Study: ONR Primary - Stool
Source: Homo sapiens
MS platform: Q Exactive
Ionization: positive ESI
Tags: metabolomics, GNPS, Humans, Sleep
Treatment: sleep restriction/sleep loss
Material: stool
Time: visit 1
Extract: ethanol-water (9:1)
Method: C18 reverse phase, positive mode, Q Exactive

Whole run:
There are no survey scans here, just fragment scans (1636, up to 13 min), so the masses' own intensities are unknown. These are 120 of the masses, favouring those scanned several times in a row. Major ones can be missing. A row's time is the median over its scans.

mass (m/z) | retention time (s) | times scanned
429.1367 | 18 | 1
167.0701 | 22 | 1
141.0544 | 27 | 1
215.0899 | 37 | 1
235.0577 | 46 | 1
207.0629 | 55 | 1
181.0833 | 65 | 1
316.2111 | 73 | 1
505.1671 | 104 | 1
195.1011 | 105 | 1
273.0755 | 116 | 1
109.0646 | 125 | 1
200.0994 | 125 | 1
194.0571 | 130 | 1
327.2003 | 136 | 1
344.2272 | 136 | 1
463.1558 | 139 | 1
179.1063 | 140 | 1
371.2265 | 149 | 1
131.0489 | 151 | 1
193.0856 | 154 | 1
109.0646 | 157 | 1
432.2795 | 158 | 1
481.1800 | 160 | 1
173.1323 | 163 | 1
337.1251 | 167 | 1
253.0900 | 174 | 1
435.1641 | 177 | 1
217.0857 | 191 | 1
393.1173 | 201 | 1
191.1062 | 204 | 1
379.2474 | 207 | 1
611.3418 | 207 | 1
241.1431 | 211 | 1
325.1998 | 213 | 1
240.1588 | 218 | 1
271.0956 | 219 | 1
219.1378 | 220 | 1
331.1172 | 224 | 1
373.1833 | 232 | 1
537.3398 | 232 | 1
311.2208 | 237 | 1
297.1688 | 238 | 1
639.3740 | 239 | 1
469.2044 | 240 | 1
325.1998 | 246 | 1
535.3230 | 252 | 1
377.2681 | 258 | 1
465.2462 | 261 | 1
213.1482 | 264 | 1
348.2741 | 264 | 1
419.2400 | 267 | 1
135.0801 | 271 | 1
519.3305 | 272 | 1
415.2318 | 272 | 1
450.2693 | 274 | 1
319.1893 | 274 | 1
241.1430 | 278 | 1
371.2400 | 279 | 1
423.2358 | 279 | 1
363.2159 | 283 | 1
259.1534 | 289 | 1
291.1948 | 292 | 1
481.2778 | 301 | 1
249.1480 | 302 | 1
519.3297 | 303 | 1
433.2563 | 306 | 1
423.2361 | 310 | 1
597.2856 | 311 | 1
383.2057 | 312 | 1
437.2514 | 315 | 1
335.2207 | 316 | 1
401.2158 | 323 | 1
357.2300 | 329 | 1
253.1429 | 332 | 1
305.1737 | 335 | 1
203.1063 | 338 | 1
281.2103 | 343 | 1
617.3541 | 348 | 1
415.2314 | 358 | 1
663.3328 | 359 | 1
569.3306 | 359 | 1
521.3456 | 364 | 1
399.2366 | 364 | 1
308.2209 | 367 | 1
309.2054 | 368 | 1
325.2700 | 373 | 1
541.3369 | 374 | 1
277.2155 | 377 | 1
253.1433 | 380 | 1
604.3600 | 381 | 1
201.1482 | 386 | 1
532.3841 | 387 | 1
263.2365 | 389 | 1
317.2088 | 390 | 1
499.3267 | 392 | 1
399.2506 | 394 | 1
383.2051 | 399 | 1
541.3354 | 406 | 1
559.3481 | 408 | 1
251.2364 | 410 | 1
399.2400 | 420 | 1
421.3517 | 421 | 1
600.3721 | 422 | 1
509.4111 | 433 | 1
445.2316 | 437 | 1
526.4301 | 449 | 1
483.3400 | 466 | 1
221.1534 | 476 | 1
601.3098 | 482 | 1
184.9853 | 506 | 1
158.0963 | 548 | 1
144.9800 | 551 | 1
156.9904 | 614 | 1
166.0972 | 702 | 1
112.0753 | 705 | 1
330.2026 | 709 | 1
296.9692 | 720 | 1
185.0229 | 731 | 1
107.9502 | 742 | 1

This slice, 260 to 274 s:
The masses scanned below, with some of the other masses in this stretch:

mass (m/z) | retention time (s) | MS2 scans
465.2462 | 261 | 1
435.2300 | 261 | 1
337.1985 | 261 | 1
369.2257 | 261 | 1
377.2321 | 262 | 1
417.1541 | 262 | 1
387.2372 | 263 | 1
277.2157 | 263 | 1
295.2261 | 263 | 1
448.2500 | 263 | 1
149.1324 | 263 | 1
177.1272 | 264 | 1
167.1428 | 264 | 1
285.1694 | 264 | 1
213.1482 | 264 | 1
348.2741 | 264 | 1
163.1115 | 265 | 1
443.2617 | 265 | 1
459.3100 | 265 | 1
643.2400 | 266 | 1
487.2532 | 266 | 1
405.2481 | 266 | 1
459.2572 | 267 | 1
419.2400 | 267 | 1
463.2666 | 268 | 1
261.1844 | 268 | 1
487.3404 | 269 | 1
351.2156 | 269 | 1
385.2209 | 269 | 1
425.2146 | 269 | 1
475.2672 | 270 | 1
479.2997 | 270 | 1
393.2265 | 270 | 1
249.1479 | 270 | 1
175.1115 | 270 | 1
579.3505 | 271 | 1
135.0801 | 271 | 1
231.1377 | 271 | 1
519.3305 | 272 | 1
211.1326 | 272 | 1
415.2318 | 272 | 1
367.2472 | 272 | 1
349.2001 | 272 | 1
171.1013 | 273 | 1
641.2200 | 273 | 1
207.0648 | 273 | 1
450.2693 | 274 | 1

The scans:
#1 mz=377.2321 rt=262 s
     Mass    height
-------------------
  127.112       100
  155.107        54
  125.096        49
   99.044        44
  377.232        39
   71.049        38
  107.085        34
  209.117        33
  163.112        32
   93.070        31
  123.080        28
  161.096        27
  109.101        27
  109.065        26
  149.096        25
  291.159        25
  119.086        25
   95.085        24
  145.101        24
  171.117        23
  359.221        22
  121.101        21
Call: Ion formula probably C22H33O5+.
Fragment ions:
- 71.049 C4H7O+
- 93.070 C7H9+
- 95.085 C7H11+
- 99.044 C5H7O2+
- 107.085 C8H11+
- 109.065 C7H9O+
- 109.101 C8H13+
- 119.086 C9H11+
- 127.112 C8H15O+
- 145.101 C11H13+
- 149.096 C10H13O+
- 155.107 C9H15O2+
- 161.096 C11H13O+
- 163.112 C11H15O+
- 171.117 C13H15+
- 209.117 C12H17O3+
- 291.159 C17H23O4+ (C5H10O lost)
- 359.221 C22H31O4+ (H2O lost)
- 377.232 precursor

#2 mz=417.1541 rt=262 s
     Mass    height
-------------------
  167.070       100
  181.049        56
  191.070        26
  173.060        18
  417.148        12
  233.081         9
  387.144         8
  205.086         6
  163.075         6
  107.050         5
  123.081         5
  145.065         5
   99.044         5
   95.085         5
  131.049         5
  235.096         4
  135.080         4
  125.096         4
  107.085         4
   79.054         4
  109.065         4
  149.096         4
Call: [M+H-H2O]+ of C22H26O9; best candidate, uncertain: Ciwujiatone, COc1cc(C(=O)C2COC(c3cc(OC)c(O)c(OC)c3)C2CO)cc(OC)c1O. Class: Furanoid lignans.
Candidates for C22H26O9 [M+H-H2O]+, with the chance of each:
- 0.56 Ciwujiatone, COc1cc(C(=O)C2COC(c3cc(OC)c(O)c(OC)c3)C2CO)cc(OC)c1O
- 0.03 COc1cc(C2OCC3C2COC3(O)c2cc(OC)c(O)c(OC)c2)cc(OC)c1O (in silico)
- 0.41 none of these
Fragment ions:
- 95.085 C7H11+
- 99.044 C5H7O2+
- 107.050 C7H7O+
- 131.049 C9H7O+
- 145.065 C10H9O+
- 163.075 C10H11O2+
- 167.070 C9H11O3+
- 173.060 C11H9O2+
- 181.049 C9H9O4+
- 191.070 C11H11O3+
- 205.086 C12H13O3+
- 233.081 C13H13O4+
- 235.096 C13H15O4+
- 387.144 C21H23O7+ (CH2O lost)

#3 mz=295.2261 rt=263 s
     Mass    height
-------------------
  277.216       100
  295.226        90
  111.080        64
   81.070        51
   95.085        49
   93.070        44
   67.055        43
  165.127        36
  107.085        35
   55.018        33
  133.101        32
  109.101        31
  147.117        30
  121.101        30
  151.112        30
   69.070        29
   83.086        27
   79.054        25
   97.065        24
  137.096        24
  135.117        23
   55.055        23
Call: The ion is C18H31O3+.
Fragment ions:
- 55.018 C3H3O+
- 55.055 C4H7+
- 67.055 C5H7+
- 69.070 C5H9+
- 79.054 C6H7+
- 81.070 C6H9+
- 83.086 C6H11+
- 93.070 C7H9+
- 95.085 C7H11+
- 97.065 C6H9O+
- 107.085 C8H11+
- 109.101 C8H13+
- 111.080 C7H11O+
- 133.101 C10H13+
- 135.117 C10H15+
- 137.096 C9H13O+
- 147.117 C11H15+
- 151.112 C10H15O+
- 165.127 C11H17O+
- 277.216 C18H29O2+ (H2O lost)
- 295.226 precursor

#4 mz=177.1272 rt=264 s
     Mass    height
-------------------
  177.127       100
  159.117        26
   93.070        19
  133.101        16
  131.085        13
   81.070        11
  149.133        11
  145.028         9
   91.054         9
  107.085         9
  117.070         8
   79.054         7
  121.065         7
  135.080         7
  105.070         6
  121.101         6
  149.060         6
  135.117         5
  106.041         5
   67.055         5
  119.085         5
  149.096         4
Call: The ion is C12H17O+.
Fragment ions:
- 67.055 C5H7+
- 79.054 C6H7+ (C6H10O lost)
- 81.070 C6H9+ (C6H8O lost)
- 91.054 C7H7+ (C5H10O lost)
- 93.070 C7H9+ (C5H8O lost)
- 105.070 C8H9+ (C4H8O lost)
- 106.041 C7H6O+•
- 107.085 C8H11+ (C4H6O lost)
- 117.070 C9H9+ (C3H8O lost)
- 119.085 C9H11+ (C3H6O lost)
- 121.065 C8H9O+ (C4H8 lost)
- 131.085 C10H11+ (C2H6O lost)
- 133.101 C10H13+ (C2H4O lost)
- 135.117 C10H15+ (C2H2O lost)
- 149.096 C10H13O+ (C2H4 lost)
- 149.133 C11H17+ (CO lost)
- 159.117 C12H15+ (H2O lost)
- 177.127 precursor

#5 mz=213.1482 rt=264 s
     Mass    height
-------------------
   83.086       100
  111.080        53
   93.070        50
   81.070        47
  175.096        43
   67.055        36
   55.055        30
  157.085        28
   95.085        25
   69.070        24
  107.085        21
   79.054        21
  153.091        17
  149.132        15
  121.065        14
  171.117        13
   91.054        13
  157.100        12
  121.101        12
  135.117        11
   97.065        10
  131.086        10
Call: The ion is C12H21O3+.
Fragment ions:
- 55.055 C4H7+
- 67.055 C5H7+
- 69.070 C5H9+
- 79.054 C6H7+
- 81.070 C6H9+
- 83.086 C6H11+
- 91.054 C7H7+
- 93.070 C7H9+
- 95.085 C7H11+
- 97.065 C6H9O+
- 107.085 C8H11+
- 111.080 C7H11O+
- 131.086 C10H11+
- 135.117 C10H15+ (C2H6O3 lost)
- 149.132 C11H17+ (CH2O2 + H2O lost)
- 153.091 C9H13O2+ (C3H8O lost)
- 157.085 C8H13O3+ (C4H8 lost)

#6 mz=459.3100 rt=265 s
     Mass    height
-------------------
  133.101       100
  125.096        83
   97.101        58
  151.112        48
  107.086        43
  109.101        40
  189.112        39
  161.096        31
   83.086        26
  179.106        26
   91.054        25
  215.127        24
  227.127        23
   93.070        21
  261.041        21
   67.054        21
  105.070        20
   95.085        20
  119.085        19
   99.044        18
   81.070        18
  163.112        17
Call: Ranked ion formulas (unconfirmed): C28H43O5+, score 0.88. If C28H43O5+: fragment formulas: 227.127 C12H19O4+, 215.127 C11H19O4+, 189.112 C9H17O4+, 179.106 C11H15O2+, 163.112 C11H15O+, 161.096 C11H13O+, 151.112 C10H15O+, 133.101 C10H13+, 119.085 C9H11+, 109.101 C8H13+, 107.086 C8H11+, 105.070 C8H9+, 99.044 C5H7O2+, 97.101 C7H13+, 95.085 C7H11+, 93.070 C7H9+, 91.054 C7H7+, 83.086 C6H11+, 81.070 C6H9+, 67.054 C5H7+. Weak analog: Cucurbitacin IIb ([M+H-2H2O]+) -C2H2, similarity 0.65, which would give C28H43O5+.

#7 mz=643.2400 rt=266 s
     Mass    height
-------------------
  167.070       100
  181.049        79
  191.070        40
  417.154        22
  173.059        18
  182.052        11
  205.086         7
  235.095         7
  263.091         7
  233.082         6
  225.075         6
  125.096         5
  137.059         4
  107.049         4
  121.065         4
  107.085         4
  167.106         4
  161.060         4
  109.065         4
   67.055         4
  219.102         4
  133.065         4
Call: Likely formula C33H38O13 ([M+H]+, ion C33H39O13+). Class: Furanoid lignans.
Fragment ions:
- 107.049 C7H7O+
- 107.085 C8H11+
- 121.065 C8H9O+
- 137.059 C8H9O2+
- 167.070 C9H11O3+
- 167.106 C10H15O2+
- 173.059 C11H9O2+
- 181.049 C9H9O4+
- 191.070 C11H11O3+
- 205.086 C12H13O3+
- 225.075 C11H13O5+
- 235.095 C13H15O4+
- 263.091 C14H15O5+
- 417.154 C22H25O8+

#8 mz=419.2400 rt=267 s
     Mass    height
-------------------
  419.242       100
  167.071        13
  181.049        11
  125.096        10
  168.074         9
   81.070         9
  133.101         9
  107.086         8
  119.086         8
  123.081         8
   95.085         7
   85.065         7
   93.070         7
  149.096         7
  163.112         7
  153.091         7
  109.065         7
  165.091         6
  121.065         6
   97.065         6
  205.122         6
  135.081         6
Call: Ion formula probably C22H36NaO6+. A better scan would help confirm this.
Fragment ions:
- 81.070 C6H9+
- 85.065 C5H9O+
- 93.070 C7H9+
- 95.085 C7H11+
- 97.065 C6H9O+
- 107.086 C8H11+
- 109.065 C7H9O+
- 119.086 C9H11+
- 121.065 C8H9O+
- 133.101 C10H13+
- 149.096 C10H13O+
- 153.091 C9H13O2+
- 163.112 C11H15O+
- 165.091 C10H13O2+
- 167.071 C9H11O3+
- 181.049 C9H9O4+
- 205.122 C13H17O2+
- 419.242 precursor

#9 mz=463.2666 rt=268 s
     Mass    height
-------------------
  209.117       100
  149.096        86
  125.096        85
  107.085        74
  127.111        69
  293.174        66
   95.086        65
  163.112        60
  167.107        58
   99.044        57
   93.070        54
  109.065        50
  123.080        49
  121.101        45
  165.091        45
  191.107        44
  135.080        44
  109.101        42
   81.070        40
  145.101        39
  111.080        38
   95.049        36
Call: Low-mass fragments fit 167.107 C10H15O2+, 163.112 C11H15O+, 149.096 C10H13O+, 145.101 C11H13+, 127.111 C8H15O+, 111.080 C7H11O+, 109.101 C8H13+, 109.065 C7H9O+, 107.085 C8H11+, 99.044 C5H7O2+, 95.086 C7H11+, 95.049 C6H7O+, 93.070 C7H9+, 81.070 C6H9+. Ranked ion formulas (unconfirmed): C26H39O7+, score 0.33.

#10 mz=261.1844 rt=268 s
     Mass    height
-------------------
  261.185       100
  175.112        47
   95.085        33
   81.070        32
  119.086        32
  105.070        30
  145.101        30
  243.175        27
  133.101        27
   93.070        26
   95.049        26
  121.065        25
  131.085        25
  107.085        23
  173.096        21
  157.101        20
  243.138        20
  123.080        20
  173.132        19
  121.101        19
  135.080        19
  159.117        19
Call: The ion is C17H25O2+.
Fragment ions:
- 81.070 C6H9+
- 93.070 C7H9+
- 95.049 C6H7O+
- 95.085 C7H11+
- 105.070 C8H9+
- 107.085 C8H11+
- 119.086 C9H11+
- 121.065 C8H9O+
- 131.085 C10H11+
- 133.101 C10H13+
- 145.101 C11H13+
- 157.101 C12H13+
- 159.117 C12H15+
- 173.096 C12H13O+ (C5H12O lost)
- 173.132 C13H17+ (C4H8O2 lost)
- 175.112 C12H15O+ (C5H10O lost)
- 243.175 C17H23O+ (H2O lost)
- 261.185 precursor

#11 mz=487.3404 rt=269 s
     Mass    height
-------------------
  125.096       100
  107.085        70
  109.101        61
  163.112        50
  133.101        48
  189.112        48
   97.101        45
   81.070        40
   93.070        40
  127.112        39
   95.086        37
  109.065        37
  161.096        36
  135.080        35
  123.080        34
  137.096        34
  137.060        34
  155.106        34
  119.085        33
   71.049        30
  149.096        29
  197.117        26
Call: The ion is C30H47O5+.
Fragment ions:
- 71.049 C4H7O+
- 81.070 C6H9+
- 93.070 C7H9+
- 95.086 C7H11+
- 97.101 C7H13+
- 107.085 C8H11+
- 109.065 C7H9O+
- 109.101 C8H13+
- 119.085 C9H11+
- 127.112 C8H15O+
- 133.101 C10H13+
- 137.060 C8H9O2+
- 137.096 C9H13O+
- 149.096 C10H13O+
- 155.106 C9H15O2+
- 161.096 C11H13O+
- 163.112 C11H15O+
- 189.112 C9H17O4+
- 197.117 C11H17O3+

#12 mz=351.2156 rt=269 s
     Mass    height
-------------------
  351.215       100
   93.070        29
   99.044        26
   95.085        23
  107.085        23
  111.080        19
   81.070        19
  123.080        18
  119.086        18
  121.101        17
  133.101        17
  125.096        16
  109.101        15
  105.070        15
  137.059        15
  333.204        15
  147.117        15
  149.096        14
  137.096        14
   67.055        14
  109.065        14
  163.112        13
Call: Likely formula C20H30O5 ([M+H]+, ion C20H31O5+).
Fragment ions:
- 67.055 C5H7+
- 81.070 C6H9+
- 93.070 C7H9+
- 95.085 C7H11+
- 99.044 C5H7O2+
- 105.070 C8H9+
- 107.085 C8H11+
- 109.065 C7H9O+
- 109.101 C8H13+
- 111.080 C7H11O+
- 119.086 C9H11+
- 133.101 C10H13+
- 137.059 C8H9O2+
- 137.096 C9H13O+
- 147.117 C11H15+
- 149.096 C10H13O+
- 163.112 C11H15O+
- 351.215 precursor

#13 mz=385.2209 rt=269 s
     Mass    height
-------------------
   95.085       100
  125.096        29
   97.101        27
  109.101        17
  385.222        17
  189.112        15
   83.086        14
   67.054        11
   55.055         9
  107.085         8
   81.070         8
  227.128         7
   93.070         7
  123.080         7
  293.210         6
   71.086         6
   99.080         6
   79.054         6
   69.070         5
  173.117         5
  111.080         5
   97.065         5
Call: Likely formula C20H32O7 ([M+H]+, ion C20H33O7+). A better scan would help confirm this.
Fragment ions:
- 55.055 C4H7+
- 67.054 C5H7+
- 69.070 C5H9+
- 71.086 C5H11+
- 79.054 C6H7+
- 81.070 C6H9+
- 83.086 C6H11+
- 93.070 C7H9+
- 95.085 C7H11+
- 97.065 C6H9O+
- 97.101 C7H13+
- 99.080 C6H11O+
- 107.085 C8H11+
- 109.101 C8H13+
- 111.080 C7H11O+
- 173.117 C9H17O3+
- 189.112 C9H17O4+
- 227.128 C12H19O4+
- 293.210 C18H29O3+ (C2H4O4 lost)
- 385.222 precursor

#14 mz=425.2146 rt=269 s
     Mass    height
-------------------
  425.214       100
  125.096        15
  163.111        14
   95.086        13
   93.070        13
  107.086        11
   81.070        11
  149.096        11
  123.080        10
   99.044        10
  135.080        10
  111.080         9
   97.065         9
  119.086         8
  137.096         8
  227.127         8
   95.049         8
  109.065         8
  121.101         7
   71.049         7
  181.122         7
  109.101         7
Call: Ion formula probably C20H34NaO8+. Another ion of the same compound would help confirm this.
Fragment ions:
- 71.049 C4H7O+
- 81.070 C6H9+
- 93.070 C7H9+
- 95.049 C6H7O+
- 95.086 C7H11+
- 97.065 C6H9O+
- 99.044 C5H7O2+
- 107.086 C8H11+
- 109.065 C7H9O+
- 109.101 C8H13+
- 111.080 C7H11O+
- 119.086 C9H11+
- 137.096 C9H13O+
- 149.096 C10H13O+
- 163.111 C11H15O+
- 181.122 C11H17O2+
- 227.127 C12H19O4+
- 425.214 precursor

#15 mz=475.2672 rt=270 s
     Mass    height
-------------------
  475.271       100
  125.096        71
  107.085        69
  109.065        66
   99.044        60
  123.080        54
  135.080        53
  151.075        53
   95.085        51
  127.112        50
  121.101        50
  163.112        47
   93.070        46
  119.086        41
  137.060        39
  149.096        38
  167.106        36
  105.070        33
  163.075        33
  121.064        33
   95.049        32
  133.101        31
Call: Low-mass fragments fit 163.112 C11H15O+, 149.096 C10H13O+, 137.060 C8H9O2+, 133.101 C10H13+, 127.112 C8H15O+, 121.064 C8H9O+, 119.086 C9H11+, 109.065 C7H9O+, 107.085 C8H11+, 105.070 C8H9+, 99.044 C5H7O2+, 95.085 C7H11+, 95.049 C6H7O+, 93.070 C7H9+. Ranked ion formulas (unconfirmed): C27H39O7+, score 0.44. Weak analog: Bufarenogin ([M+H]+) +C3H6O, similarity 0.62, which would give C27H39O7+.

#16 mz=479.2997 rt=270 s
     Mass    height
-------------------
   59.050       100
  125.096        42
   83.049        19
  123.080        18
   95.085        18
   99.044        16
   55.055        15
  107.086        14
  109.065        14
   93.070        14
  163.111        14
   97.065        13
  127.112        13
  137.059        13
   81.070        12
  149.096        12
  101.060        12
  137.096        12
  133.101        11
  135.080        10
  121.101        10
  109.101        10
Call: The ion is C27H43O7+.
Fragment ions:
- 55.055 C4H7+
- 59.050 C3H7O+
- 81.070 C6H9+
- 83.049 C5H7O+
- 93.070 C7H9+
- 95.085 C7H11+
- 97.065 C6H9O+
- 99.044 C5H7O2+
- 101.060 C5H9O2+
- 107.086 C8H11+
- 109.065 C7H9O+
- 109.101 C8H13+
- 127.112 C8H15O+
- 133.101 C10H13+
- 137.059 C8H9O2+
- 137.096 C9H13O+
- 149.096 C10H13O+
- 163.111 C11H15O+

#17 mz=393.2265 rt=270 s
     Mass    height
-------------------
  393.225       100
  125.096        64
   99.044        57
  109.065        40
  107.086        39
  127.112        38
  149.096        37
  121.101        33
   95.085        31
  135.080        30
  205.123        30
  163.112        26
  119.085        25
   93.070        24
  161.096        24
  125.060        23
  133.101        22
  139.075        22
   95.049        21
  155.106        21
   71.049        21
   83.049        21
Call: The ion is C22H33O6+. A better scan would help confirm this.
Fragment ions:
- 71.049 C4H7O+
- 83.049 C5H7O+
- 93.070 C7H9+
- 95.049 C6H7O+
- 95.085 C7H11+
- 99.044 C5H7O2+
- 107.086 C8H11+
- 109.065 C7H9O+
- 119.085 C9H11+
- 125.060 C7H9O2+
- 127.112 C8H15O+
- 133.101 C10H13+
- 139.075 C8H11O2+
- 149.096 C10H13O+
- 155.106 C9H15O2+
- 161.096 C11H13O+
- 163.112 C11H15O+
- 205.123 C13H17O2+
- 393.225 precursor

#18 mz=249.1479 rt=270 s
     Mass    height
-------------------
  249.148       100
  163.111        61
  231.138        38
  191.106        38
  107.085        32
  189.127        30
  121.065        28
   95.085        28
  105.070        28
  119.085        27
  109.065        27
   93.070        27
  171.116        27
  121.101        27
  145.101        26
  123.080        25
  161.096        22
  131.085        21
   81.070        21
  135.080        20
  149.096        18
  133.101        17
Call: The ion is C15H21O3+. A better scan would help confirm this.
Fragment ions:
- 81.070 C6H9+
- 93.070 C7H9+
- 95.085 C7H11+
- 105.070 C8H9+
- 107.085 C8H11+
- 109.065 C7H9O+
- 119.085 C9H11+
- 121.065 C8H9O+
- 131.085 C10H11+
- 133.101 C10H13+
- 145.101 C11H13+
- 149.096 C10H13O+
- 161.096 C11H13O+ (C4H8O2 lost)
- 163.111 C11H15O+ (C4H6O2 lost)
- 171.116 C13H15+ (C2H6O3 lost)
- 189.127 C13H17O+ (C2H4O2 lost)
- 191.106 C12H15O2+ (C3H6O lost)
- 231.138 C15H19O2+ (H2O lost)
- 249.148 precursor

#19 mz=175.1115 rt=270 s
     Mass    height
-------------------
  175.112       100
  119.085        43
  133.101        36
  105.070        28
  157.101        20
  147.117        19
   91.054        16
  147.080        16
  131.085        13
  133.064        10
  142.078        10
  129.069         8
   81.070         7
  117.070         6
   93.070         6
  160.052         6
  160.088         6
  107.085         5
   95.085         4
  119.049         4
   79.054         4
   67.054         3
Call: The ion is C12H15O+.
Fragment ions:
- 67.054 C5H7+
- 79.054 C6H7+ (C6H8O lost)
- 81.070 C6H9+ (C6H6O lost)
- 91.054 C7H7+ (C5H8O lost)
- 93.070 C7H9+ (C5H6O lost)
- 95.085 C7H11+ (C5H4O lost)
- 105.070 C8H9+ (C4H6O lost)
- 107.085 C8H11+ (C4H4O lost)
- 117.070 C9H9+ (C3H6O lost)
- 119.049 C8H7O+ (C4H8 lost)
- 119.085 C9H11+ (C3H4O lost)
- 129.069 C10H9+ (C2H6O lost)
- 131.085 C10H11+ (C2H4O lost)
- 133.064 C9H9O+ (C3H6 lost)
- 133.101 C10H13+ (C2H2O lost)
- 142.078 C11H10+•
- 147.080 C10H11O+ (C2H4 lost)
- 147.117 C11H15+ (CO lost)
- 157.101 C12H13+ (H2O lost)
- 160.088 C11H12O+•
- 175.112 precursor

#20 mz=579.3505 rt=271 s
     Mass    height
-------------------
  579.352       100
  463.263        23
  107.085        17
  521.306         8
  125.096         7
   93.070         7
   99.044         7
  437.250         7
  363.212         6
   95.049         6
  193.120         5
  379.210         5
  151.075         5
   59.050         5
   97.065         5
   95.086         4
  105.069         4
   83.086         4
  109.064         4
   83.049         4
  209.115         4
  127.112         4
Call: Low-mass fragments fit 151.075 C9H11O2+, 127.112 C8H15O+, 109.064 C7H9O+, 107.085 C8H11+, 105.069 C8H9+, 99.044 C5H7O2+, 97.065 C6H9O+, 95.086 C7H11+, 95.049 C6H7O+, 93.070 C7H9+, 83.086 C6H11+, 83.049 C5H7O+, 59.050 C3H7O+.

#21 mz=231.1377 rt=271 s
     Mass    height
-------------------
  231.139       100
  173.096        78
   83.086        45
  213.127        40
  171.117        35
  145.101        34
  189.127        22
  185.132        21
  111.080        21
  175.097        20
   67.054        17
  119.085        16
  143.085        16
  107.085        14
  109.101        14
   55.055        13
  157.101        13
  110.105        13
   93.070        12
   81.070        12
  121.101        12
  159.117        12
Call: The ion is C15H19O2+.
Fragment ions:
- 55.055 C4H7+
- 67.054 C5H7+
- 81.070 C6H9+
- 83.086 C6H11+
- 93.070 C7H9+
- 107.085 C8H11+
- 109.101 C8H13+
- 111.080 C7H11O+
- 119.085 C9H11+
- 143.085 C11H11+ (C4H8O2 lost)
- 145.101 C11H13+ (C4H6O2 lost)
- 157.101 C12H13+ (C3H6O2 lost)
- 159.117 C12H15+ (C3H4O2 lost)
- 171.117 C13H15+ (C2H4O2 lost)
- 173.096 C12H13O+ (C3H6O lost)
- 185.132 C14H17+ (CH2O2 lost)
- 189.127 C13H17O+ (C2H2O lost)
- 213.127 C15H17O+ (H2O lost)
- 231.139 precursor

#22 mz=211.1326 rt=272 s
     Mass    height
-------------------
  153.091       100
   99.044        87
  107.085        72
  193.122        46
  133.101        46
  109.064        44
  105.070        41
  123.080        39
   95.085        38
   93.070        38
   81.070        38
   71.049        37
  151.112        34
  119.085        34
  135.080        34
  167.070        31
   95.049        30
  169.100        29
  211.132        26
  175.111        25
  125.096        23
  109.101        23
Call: Likely formula C12H18O3 ([M+H]+, ion C12H19O3+).
Fragment ions:
- 71.049 C4H7O+
- 81.070 C6H9+
- 93.070 C7H9+
- 95.049 C6H7O+
- 95.085 C7H11+
- 99.044 C5H7O2+
- 105.070 C8H9+
- 107.085 C8H11+
- 109.064 C7H9O+
- 109.101 C8H13+
- 119.085 C9H11+ (C3H8O3 lost)
- 133.101 C10H13+ (C2H6O3 lost)
- 151.112 C10H15O+ (C2H4O2 lost)
- 153.091 C9H13O2+ (C3H6O lost)
- 167.070 C9H11O3+ (C3H8 lost)
- 175.111 C12H15O+ (2 H2O lost)
- 193.122 C12H17O2+ (H2O lost)
- 211.132 precursor

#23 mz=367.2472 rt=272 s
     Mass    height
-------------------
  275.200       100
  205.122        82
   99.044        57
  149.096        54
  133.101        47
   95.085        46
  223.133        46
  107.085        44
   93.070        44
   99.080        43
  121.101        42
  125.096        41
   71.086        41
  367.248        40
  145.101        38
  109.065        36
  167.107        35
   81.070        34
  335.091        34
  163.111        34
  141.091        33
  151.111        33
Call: Likely formula C21H34O5 ([M+H]+, ion C21H35O5+).
Fragment ions:
- 71.086 C5H11+
- 81.070 C6H9+
- 93.070 C7H9+
- 95.085 C7H11+
- 99.044 C5H7O2+
- 99.080 C6H11O+
- 107.085 C8H11+
- 109.065 C7H9O+
- 133.101 C10H13+
- 141.091 C8H13O2+
- 145.101 C11H13+
- 149.096 C10H13O+
- 151.111 C10H15O+
- 163.111 C11H15O+
- 167.107 C10H15O2+
- 205.122 C13H17O2+
- 223.133 C13H19O3+
- 275.200 C18H27O2+ (C3H8O3 lost)
- 367.248 precursor

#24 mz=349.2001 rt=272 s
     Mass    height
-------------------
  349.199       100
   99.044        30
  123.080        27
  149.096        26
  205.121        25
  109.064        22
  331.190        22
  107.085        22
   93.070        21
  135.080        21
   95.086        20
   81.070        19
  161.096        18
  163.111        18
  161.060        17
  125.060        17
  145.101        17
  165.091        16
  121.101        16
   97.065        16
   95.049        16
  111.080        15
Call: The ion is C20H29O5+. A better scan would help confirm this.
Fragment ions:
- 81.070 C6H9+
- 93.070 C7H9+
- 95.049 C6H7O+
- 95.086 C7H11+
- 97.065 C6H9O+
- 99.044 C5H7O2+
- 107.085 C8H11+
- 109.064 C7H9O+
- 111.080 C7H11O+
- 125.060 C7H9O2+
- 145.101 C11H13+
- 149.096 C10H13O+
- 161.060 C10H9O2+
- 161.096 C11H13O+
- 163.111 C11H15O+
- 165.091 C10H13O2+
- 205.121 C13H17O2+
- 331.190 C20H27O4+ (H2O lost)
- 349.199 precursor

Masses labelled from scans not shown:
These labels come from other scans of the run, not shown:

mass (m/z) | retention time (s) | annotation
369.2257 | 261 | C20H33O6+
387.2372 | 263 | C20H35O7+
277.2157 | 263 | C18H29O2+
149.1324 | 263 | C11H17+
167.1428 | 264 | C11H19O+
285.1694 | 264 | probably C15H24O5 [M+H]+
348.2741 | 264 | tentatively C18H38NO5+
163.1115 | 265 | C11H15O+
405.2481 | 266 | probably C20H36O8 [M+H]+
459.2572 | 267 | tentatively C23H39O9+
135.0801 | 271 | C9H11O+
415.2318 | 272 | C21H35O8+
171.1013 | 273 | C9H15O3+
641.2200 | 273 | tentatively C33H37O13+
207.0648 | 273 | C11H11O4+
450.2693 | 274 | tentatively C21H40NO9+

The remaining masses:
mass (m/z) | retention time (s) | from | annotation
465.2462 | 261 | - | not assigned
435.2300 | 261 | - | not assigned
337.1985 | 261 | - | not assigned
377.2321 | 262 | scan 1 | tentatively C22H33O5+
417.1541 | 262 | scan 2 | tentatively Ciwujiatone, C22H26O9 [M+H-H2O]+
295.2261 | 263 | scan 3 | C18H31O3+
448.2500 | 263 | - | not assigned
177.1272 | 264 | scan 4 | C12H17O+
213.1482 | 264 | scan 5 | C12H21O3+
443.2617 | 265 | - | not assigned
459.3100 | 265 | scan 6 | not assigned
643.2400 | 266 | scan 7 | probably C33H38O13 [M+H]+
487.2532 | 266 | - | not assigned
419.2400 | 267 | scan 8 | tentatively C22H36NaO6+
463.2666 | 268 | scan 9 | not assigned
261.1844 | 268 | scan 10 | C17H25O2+
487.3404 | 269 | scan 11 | C30H47O5+
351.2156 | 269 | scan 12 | probably C20H30O5 [M+H]+
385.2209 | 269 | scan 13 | probably C20H32O7 [M+H]+
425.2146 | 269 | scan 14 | tentatively C20H34NaO8+
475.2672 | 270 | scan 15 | not assigned
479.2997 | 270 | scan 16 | C27H43O7+
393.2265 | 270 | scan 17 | probably C22H33O6+
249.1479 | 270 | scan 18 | probably C15H21O3+
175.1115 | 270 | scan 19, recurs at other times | C12H15O+ (perhaps background, or a peak's tail)
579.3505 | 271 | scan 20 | not assigned
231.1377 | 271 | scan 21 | C15H19O2+
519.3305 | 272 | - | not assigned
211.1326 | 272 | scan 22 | probably C12H18O3 [M+H]+
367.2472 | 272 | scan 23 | probably C21H34O5 [M+H]+
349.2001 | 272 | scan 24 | probably C20H29O5+